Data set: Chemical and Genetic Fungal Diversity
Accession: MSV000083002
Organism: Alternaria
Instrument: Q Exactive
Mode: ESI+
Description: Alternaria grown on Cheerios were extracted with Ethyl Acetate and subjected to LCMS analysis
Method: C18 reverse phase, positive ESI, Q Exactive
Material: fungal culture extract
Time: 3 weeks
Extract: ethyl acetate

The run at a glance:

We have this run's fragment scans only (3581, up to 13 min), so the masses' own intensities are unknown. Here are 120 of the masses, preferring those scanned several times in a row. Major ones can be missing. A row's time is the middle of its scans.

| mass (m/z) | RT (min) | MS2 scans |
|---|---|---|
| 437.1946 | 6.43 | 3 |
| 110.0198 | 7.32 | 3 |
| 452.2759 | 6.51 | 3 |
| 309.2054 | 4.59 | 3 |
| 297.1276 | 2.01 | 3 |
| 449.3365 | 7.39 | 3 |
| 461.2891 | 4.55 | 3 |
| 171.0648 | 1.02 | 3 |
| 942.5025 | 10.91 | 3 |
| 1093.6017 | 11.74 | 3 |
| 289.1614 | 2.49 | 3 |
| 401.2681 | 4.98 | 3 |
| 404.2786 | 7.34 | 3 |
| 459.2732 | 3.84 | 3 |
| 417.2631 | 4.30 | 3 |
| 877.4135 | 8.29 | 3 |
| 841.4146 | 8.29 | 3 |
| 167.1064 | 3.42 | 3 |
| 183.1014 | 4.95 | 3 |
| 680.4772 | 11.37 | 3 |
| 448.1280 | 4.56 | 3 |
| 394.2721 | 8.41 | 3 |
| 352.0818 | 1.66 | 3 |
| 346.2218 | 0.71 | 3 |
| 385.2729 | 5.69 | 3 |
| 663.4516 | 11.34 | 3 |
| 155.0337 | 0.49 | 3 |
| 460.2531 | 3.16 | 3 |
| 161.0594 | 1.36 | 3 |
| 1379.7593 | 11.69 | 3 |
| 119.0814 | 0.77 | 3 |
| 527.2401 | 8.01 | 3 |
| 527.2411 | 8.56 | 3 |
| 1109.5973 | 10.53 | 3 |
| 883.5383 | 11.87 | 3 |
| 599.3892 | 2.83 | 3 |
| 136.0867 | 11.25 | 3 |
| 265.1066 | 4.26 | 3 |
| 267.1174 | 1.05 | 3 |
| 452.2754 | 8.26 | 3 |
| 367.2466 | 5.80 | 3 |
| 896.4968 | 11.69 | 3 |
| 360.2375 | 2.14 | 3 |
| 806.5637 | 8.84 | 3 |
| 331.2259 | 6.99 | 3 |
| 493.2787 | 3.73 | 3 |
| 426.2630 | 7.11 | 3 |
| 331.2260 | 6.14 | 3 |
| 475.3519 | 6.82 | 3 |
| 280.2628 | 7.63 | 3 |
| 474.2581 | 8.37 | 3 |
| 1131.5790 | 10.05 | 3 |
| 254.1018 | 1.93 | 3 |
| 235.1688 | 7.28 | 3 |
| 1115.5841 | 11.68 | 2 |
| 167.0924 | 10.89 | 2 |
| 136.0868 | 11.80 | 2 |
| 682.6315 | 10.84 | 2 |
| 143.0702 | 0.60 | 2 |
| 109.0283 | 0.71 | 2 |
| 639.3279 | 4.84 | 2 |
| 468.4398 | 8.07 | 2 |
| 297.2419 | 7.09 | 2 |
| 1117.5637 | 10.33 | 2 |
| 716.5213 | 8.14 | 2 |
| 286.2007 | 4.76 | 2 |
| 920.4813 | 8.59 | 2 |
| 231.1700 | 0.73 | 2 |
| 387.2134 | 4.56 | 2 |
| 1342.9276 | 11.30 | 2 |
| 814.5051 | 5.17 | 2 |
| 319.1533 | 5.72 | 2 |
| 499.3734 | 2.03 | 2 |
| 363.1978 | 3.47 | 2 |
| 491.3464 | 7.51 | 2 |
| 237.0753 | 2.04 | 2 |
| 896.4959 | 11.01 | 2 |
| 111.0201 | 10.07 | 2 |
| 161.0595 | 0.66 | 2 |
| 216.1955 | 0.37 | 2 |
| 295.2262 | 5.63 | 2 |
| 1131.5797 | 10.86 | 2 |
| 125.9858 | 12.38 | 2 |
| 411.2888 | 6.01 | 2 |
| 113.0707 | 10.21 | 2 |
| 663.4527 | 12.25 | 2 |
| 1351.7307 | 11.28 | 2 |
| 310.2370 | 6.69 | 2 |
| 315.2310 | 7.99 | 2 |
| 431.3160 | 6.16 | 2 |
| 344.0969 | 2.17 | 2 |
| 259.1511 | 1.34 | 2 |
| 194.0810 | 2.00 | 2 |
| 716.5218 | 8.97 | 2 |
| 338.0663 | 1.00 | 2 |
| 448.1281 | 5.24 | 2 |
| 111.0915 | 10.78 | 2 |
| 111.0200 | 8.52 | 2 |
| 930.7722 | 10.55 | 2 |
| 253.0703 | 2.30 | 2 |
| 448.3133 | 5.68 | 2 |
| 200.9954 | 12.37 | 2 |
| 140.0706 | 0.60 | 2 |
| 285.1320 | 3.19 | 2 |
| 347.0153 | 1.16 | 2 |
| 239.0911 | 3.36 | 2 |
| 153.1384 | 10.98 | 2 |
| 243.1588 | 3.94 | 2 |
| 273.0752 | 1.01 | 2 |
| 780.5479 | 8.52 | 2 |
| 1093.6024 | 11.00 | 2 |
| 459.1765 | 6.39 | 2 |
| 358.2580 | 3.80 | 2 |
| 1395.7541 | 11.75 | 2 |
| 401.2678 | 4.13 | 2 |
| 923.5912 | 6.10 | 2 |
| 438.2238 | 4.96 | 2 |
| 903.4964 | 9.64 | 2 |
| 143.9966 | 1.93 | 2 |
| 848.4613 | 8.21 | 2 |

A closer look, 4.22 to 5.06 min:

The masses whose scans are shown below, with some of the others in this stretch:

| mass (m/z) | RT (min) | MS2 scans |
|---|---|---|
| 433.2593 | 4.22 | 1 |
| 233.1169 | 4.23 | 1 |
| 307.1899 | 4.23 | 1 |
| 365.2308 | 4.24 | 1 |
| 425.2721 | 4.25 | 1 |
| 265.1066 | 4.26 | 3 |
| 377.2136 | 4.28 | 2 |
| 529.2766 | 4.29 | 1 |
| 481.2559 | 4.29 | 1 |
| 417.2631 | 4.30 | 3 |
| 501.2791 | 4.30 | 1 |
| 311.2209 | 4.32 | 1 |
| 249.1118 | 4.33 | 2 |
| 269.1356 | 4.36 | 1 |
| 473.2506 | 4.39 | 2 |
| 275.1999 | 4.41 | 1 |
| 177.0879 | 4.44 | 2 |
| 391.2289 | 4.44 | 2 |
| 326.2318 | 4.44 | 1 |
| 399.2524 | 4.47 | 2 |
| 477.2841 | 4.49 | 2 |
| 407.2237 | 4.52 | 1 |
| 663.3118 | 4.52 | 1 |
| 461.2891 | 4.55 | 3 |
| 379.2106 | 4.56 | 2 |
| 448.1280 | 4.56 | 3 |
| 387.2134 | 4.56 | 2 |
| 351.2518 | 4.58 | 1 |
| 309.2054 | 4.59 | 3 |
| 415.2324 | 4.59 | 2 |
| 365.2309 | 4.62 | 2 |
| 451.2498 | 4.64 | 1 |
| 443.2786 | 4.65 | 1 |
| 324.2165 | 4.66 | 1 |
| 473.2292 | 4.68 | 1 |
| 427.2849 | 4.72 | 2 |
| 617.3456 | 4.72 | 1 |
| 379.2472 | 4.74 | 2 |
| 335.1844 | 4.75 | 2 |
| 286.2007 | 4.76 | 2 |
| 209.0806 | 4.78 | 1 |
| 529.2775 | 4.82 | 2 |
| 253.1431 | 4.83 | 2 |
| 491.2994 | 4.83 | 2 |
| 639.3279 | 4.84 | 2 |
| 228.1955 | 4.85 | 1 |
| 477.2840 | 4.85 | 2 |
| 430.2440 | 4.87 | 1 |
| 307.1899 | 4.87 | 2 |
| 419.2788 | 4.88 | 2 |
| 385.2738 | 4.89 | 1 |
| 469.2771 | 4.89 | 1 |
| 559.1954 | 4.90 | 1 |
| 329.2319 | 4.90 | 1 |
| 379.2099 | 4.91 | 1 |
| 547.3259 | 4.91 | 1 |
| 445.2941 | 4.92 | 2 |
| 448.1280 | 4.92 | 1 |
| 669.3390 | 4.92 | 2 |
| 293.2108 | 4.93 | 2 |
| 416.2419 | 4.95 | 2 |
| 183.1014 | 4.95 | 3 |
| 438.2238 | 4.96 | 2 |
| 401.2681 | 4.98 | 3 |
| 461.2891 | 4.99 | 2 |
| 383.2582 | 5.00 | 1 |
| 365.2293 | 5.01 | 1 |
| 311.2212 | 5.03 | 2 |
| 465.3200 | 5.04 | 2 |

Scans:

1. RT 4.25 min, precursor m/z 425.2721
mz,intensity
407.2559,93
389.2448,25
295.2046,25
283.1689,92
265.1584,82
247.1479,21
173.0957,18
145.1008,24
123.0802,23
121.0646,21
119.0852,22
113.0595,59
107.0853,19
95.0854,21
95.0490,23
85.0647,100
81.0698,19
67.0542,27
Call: By mass alone: 145.1008 C11H13+, 113.0595 C6H9O2+, 95.0490 C6H7O+, 85.0647 C5H9O+, 67.0542 C5H7+.

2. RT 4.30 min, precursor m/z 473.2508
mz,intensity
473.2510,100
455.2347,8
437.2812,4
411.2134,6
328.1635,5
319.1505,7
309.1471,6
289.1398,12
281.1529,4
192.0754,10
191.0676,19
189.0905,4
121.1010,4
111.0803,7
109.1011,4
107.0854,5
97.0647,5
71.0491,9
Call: Likely formula C25H38O7 ([M+Na]+, ion C25H38NaO7+). This scan alone may not settle the call.

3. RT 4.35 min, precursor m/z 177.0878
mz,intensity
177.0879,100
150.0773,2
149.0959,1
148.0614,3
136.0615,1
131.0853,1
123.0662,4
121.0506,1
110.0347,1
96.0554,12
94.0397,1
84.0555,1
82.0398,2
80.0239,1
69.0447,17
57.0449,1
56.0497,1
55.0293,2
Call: Neutral losses: HCN to 150.0773. Likely formula C7H8N6 ([M+H]+, ion C7H9N6+).

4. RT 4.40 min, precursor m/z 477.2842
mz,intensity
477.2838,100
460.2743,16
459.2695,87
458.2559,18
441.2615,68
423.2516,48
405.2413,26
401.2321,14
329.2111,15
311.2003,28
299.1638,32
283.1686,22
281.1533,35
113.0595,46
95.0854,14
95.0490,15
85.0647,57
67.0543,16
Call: Neutral losses: 3 H2O to 423.2516. Likely formula C27H40O7 ([M+H]+, ion C27H41O7+).

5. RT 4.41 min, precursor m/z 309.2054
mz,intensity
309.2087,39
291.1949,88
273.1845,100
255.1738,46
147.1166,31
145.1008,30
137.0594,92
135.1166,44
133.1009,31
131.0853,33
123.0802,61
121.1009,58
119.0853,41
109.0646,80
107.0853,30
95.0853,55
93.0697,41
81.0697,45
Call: Neutral losses: H2O to 291.1949, 2 H2O to 273.1845, 3 H2O to 255.1738. By mass alone: 123.0802 C8H11O+, 121.1009 C9H13+, 109.0646 C7H9O+, 95.0853 C7H11+, 81.0697 C6H9+.

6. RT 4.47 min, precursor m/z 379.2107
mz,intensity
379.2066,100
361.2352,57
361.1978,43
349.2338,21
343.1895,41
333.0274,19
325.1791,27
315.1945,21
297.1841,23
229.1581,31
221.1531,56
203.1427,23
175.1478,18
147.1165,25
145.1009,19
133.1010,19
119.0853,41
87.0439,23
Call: Neutral losses: 2 H2O to 343.1895, 3 H2O to 325.1791, CH2O2 + H2O to 315.1945. Ion formula C21H31O6+; adduct and structure open.
Ranked candidates for C21H30O6 [M+H]+: Tricycloalterfurene F, CC(=CC1CC2(C)OC3=C(CC2O1)C(=O)C(O)CC3)CCCC(C)C(=O)O (0.07); Tricycloalterfurene E, CC(=CC1CC2(C)OC3=C(CC2O1)C(=O)CCC3O)CCCC(C)C(=O)O (0.03); not listed (0.90)

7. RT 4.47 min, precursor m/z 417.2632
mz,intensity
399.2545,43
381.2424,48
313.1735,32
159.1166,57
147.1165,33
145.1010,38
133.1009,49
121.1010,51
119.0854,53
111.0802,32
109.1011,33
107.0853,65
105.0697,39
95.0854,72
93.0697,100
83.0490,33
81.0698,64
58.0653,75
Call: Neutral losses: 2 H2O to 381.2424. Likely formula C25H36O5 ([M+H]+, ion C25H37O5+).

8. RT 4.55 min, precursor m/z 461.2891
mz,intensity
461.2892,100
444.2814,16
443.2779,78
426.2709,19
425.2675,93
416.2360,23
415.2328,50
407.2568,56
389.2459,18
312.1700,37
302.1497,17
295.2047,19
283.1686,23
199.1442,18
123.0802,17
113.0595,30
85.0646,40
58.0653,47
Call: Neutral losses: H2O to 443.2779, 2 H2O to 425.2675, 3 H2O to 407.2568. Likely formula C27H40O6 ([M+H]+, ion C27H41O6+).

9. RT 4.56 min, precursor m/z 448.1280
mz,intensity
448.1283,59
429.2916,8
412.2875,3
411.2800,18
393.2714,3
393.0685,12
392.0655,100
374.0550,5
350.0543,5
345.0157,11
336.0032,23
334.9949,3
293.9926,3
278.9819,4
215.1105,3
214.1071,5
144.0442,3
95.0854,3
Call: Likely metal adduct ion.

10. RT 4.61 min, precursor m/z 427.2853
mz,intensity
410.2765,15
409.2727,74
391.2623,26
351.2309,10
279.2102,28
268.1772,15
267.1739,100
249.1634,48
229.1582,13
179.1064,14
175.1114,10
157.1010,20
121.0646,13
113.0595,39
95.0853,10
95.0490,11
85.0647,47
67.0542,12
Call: By mass alone: 157.1010 C12H13+, 121.0646 C8H9O+, 113.0595 C6H9O2+, 85.0647 C5H9O+, 67.0542 C5H7+.

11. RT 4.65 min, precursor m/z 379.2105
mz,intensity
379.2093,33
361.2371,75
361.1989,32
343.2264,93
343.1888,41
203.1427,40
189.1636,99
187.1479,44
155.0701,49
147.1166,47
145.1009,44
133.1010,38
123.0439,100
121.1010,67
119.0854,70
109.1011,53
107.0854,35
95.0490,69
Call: Neutral losses: 2 H2O to 343.1888. Likely formula C21H30O6 ([M+H]+, ion C21H31O6+).

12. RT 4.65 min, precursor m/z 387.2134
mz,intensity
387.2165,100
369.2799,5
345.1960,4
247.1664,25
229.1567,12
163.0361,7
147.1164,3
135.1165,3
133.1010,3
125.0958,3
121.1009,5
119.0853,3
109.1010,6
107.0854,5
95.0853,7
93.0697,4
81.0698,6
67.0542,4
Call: By mass alone: 121.1009 C9H13+, 109.1010 C8H13+, 107.0854 C8H11+, 95.0853 C7H11+, 81.0698 C6H9+. Tentative formulas, best first: C21H32NaO5+, score 0.09.

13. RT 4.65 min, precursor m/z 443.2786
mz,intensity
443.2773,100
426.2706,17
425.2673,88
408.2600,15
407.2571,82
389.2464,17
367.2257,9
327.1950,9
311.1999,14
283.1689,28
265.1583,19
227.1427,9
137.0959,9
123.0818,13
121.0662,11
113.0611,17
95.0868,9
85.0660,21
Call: Neutral losses: H2O to 425.2673, 2 H2O to 407.2571, 3 H2O to 389.2464. Likely formula C27H38O5 ([M+H]+, ion C27H39O5+).
Ranked candidates for C27H38O5 [M+H]+: CC1CCC2(OC1)OC1CC3C4CC=C5CC(=O)CCC5(C)C4CC(=O)C3(C)C1(O)C2C (0.13); not listed (0.87)

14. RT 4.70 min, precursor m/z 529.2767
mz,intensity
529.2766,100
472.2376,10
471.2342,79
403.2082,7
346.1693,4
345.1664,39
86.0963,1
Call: Likely formula C28H42O8 ([M+Na]+, ion C28H42NaO8+).

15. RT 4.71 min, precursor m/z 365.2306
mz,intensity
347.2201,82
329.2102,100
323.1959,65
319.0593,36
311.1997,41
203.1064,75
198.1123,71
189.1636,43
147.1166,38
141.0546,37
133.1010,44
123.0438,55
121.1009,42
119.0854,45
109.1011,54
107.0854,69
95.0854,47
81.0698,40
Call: Neutral losses: H2O to 347.2201, 2 H2O to 329.2102, 3 H2O to 311.1997. By mass alone: 123.0438 C7H7O2+, 119.0854 C9H11+, 109.1011 C8H13+, 107.0854 C8H11+, 95.0854 C7H11+.

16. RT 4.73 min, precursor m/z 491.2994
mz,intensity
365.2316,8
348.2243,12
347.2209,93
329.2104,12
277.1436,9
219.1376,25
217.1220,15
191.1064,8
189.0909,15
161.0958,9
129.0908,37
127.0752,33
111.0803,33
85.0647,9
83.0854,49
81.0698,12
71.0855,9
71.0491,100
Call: Ion formula probably C28H43O7+.

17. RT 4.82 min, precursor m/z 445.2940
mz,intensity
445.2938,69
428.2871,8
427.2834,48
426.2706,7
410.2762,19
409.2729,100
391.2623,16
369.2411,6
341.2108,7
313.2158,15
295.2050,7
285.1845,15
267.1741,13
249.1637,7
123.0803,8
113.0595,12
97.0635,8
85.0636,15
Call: Neutral losses: H2O to 427.2834, 2 H2O to 409.2729, 3 H2O to 391.2623. Likely formula C27H40O5 ([M+H]+, ion C27H41O5+).

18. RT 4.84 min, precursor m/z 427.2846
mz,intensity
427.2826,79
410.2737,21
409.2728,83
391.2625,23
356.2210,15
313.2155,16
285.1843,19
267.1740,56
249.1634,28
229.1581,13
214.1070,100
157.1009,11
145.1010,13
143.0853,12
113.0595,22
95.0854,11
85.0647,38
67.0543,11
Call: Ion formula C27H39O4+; adduct and structure open. This scan alone may not settle the call.

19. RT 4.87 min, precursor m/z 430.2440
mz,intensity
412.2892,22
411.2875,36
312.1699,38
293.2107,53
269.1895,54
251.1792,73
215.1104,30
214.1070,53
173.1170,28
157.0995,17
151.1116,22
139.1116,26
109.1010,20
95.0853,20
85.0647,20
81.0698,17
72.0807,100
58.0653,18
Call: Ion formula probably C22H32N5O4+. This scan alone may not settle the call.

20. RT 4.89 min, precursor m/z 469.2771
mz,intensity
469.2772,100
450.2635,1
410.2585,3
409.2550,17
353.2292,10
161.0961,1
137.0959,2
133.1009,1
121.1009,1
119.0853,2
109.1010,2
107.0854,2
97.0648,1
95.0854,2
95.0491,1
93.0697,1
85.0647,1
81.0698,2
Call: Neutral losses: C2H4O2 to 409.2550. Ion formula probably C23H42NaO8+.

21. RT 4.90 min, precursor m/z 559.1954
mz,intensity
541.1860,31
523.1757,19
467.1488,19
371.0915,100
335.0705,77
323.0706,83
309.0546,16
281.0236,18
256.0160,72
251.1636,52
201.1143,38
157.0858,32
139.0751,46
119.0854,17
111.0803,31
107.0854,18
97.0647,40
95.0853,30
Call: Formula only (level 4): ion C32H31O9+; adduct uncertain.

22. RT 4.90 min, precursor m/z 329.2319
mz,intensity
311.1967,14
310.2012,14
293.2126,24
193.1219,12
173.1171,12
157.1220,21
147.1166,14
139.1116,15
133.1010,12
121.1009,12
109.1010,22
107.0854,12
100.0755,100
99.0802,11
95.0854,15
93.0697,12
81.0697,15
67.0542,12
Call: Ion formula probably C18H33O5+.

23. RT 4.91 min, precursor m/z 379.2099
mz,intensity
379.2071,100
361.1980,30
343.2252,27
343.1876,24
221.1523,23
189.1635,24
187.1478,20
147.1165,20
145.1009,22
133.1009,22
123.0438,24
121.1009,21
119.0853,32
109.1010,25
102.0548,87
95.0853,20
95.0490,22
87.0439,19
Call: By mass alone: 145.1009 C11H13+, 123.0438 C7H7O2+, 119.0853 C9H11+, 109.1010 C8H13+, 102.0548 C4H8NO2+.

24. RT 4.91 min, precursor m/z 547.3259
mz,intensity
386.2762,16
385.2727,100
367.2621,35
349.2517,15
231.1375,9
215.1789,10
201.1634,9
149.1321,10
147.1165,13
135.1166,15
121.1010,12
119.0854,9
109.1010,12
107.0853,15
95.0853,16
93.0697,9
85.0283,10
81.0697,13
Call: Neutral losses: C6H10O5 to 385.2727, C6H12O6 to 367.2621. Likely formula C31H46O8 ([M+H]+, ion C31H47O8+).

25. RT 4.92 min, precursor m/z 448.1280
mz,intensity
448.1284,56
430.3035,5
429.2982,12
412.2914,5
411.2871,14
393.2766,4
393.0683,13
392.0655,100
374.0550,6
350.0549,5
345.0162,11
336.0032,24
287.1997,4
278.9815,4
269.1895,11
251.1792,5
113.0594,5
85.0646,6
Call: Likely metal adduct ion.

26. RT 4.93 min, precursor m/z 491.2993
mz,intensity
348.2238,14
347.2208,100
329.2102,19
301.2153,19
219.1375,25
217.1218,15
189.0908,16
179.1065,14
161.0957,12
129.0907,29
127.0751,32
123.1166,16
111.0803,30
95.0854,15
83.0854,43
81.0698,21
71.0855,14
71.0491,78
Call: Ion formula probably C28H43O7+.

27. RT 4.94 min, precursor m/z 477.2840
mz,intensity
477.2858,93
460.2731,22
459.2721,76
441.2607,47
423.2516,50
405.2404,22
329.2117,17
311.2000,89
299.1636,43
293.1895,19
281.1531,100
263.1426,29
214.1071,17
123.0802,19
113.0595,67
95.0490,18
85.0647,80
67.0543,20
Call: Neutral losses: 3 H2O to 423.2516. Likely formula C27H40O7 ([M+H]+, ion C27H41O7+).

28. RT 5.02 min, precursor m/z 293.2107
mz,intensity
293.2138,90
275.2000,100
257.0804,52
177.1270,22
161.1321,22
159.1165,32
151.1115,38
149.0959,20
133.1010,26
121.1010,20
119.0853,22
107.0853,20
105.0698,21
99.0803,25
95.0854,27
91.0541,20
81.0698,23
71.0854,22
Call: Neutral losses: H2O to 275.2000. By mass alone: 159.1165 C12H15+, 151.1115 C10H15O+, 133.1010 C10H13+, 99.0803 C6H11O+, 95.0854 C7H11+.

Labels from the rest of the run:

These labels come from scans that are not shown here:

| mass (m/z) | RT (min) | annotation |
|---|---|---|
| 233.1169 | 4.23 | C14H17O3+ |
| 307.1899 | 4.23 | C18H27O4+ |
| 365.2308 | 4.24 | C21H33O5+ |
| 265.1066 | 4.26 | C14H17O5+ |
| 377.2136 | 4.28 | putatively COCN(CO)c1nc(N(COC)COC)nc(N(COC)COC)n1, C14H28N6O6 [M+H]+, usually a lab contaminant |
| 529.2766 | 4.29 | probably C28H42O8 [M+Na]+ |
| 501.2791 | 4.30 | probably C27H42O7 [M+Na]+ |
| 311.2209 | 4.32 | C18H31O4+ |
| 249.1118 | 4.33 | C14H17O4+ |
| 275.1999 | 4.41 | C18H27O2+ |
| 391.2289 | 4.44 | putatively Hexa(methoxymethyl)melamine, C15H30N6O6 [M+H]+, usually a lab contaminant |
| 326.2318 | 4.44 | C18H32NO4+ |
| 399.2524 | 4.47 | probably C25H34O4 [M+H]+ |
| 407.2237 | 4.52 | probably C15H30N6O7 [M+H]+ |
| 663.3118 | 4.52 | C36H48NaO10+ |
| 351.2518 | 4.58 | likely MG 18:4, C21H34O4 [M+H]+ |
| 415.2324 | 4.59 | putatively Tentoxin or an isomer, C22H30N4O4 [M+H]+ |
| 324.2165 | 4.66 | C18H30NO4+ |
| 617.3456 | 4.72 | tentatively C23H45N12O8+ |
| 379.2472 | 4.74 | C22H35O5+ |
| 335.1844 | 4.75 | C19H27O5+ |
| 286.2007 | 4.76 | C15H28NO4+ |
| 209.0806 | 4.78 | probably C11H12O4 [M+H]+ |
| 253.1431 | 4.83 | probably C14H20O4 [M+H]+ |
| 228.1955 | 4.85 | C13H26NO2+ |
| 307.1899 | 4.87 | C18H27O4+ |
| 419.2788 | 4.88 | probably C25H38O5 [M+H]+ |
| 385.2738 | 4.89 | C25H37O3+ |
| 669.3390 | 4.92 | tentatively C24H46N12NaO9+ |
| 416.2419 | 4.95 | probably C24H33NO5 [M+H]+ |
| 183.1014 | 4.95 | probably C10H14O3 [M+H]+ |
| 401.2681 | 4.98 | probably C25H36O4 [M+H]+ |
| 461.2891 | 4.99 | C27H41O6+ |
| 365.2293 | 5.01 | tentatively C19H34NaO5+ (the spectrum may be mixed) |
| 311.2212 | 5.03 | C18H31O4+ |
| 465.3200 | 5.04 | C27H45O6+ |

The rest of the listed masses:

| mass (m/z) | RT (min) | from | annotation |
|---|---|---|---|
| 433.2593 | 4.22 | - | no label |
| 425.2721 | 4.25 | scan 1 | no label |
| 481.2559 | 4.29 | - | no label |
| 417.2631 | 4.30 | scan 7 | probably C25H36O5 [M+H]+ |
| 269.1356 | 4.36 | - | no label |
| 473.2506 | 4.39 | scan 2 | probably C25H38O7 [M+Na]+ |
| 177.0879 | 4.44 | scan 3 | probably C7H8N6 [M+H]+ |
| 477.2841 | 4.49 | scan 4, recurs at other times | probably C27H40O7 [M+H]+ (perhaps background, or a peak's tail) |
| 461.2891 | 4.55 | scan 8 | probably C27H40O6 [M+H]+ |
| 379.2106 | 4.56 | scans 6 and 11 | probably C21H30O6 [M+H]+ |
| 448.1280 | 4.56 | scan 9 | probably a metal adduct ion |
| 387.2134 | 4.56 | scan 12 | no label |
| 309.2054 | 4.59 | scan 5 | no label |
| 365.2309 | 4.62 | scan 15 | no label |
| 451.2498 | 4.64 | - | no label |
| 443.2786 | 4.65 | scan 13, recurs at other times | probably C27H38O5 [M+H]+ (perhaps background, or a peak's tail) |
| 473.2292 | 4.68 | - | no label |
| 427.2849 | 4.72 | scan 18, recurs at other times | probably C27H39O4+ (perhaps background, or a peak's tail) |
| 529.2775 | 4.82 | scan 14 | probably C28H42O8 [M+Na]+ |
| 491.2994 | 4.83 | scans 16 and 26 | tentatively C28H43O7+ |
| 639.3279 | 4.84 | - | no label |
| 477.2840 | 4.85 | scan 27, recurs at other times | probably C27H40O7 [M+H]+ (perhaps background, or a peak's tail) |
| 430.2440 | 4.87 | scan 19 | tentatively C22H32N5O4+ |
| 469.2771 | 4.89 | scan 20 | tentatively C23H42NaO8+ |
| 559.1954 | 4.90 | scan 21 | C32H31O9+ |
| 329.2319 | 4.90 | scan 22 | tentatively C18H33O5+ |
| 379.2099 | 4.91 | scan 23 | no label |
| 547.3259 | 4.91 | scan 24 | probably C31H46O8 [M+H]+ |
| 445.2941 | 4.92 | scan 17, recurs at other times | probably C27H40O5 [M+H]+ (perhaps background, or a peak's tail) |
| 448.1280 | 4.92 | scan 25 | probably a metal adduct ion |
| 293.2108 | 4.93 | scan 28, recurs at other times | no label (perhaps background, or a peak's tail) |
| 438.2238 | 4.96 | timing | probably [M+Na]+ of the molecule that gives 416.2419 (C24H33NO5) |
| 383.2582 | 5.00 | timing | probably [M+H-H2O]+ of the molecule that gives 401.2681 (C25H36O4) |

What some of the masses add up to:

- At 4.95 min, 2 masses probably come from one molecule, C24H33NO5: 416.2419 [M+H]+ and 438.2238 [M+Na]+.
- At 4.98 min, 2 masses probably come from one molecule, C25H36O4: 401.2681 [M+H]+ and 383.2582 [M+H-H2O]+.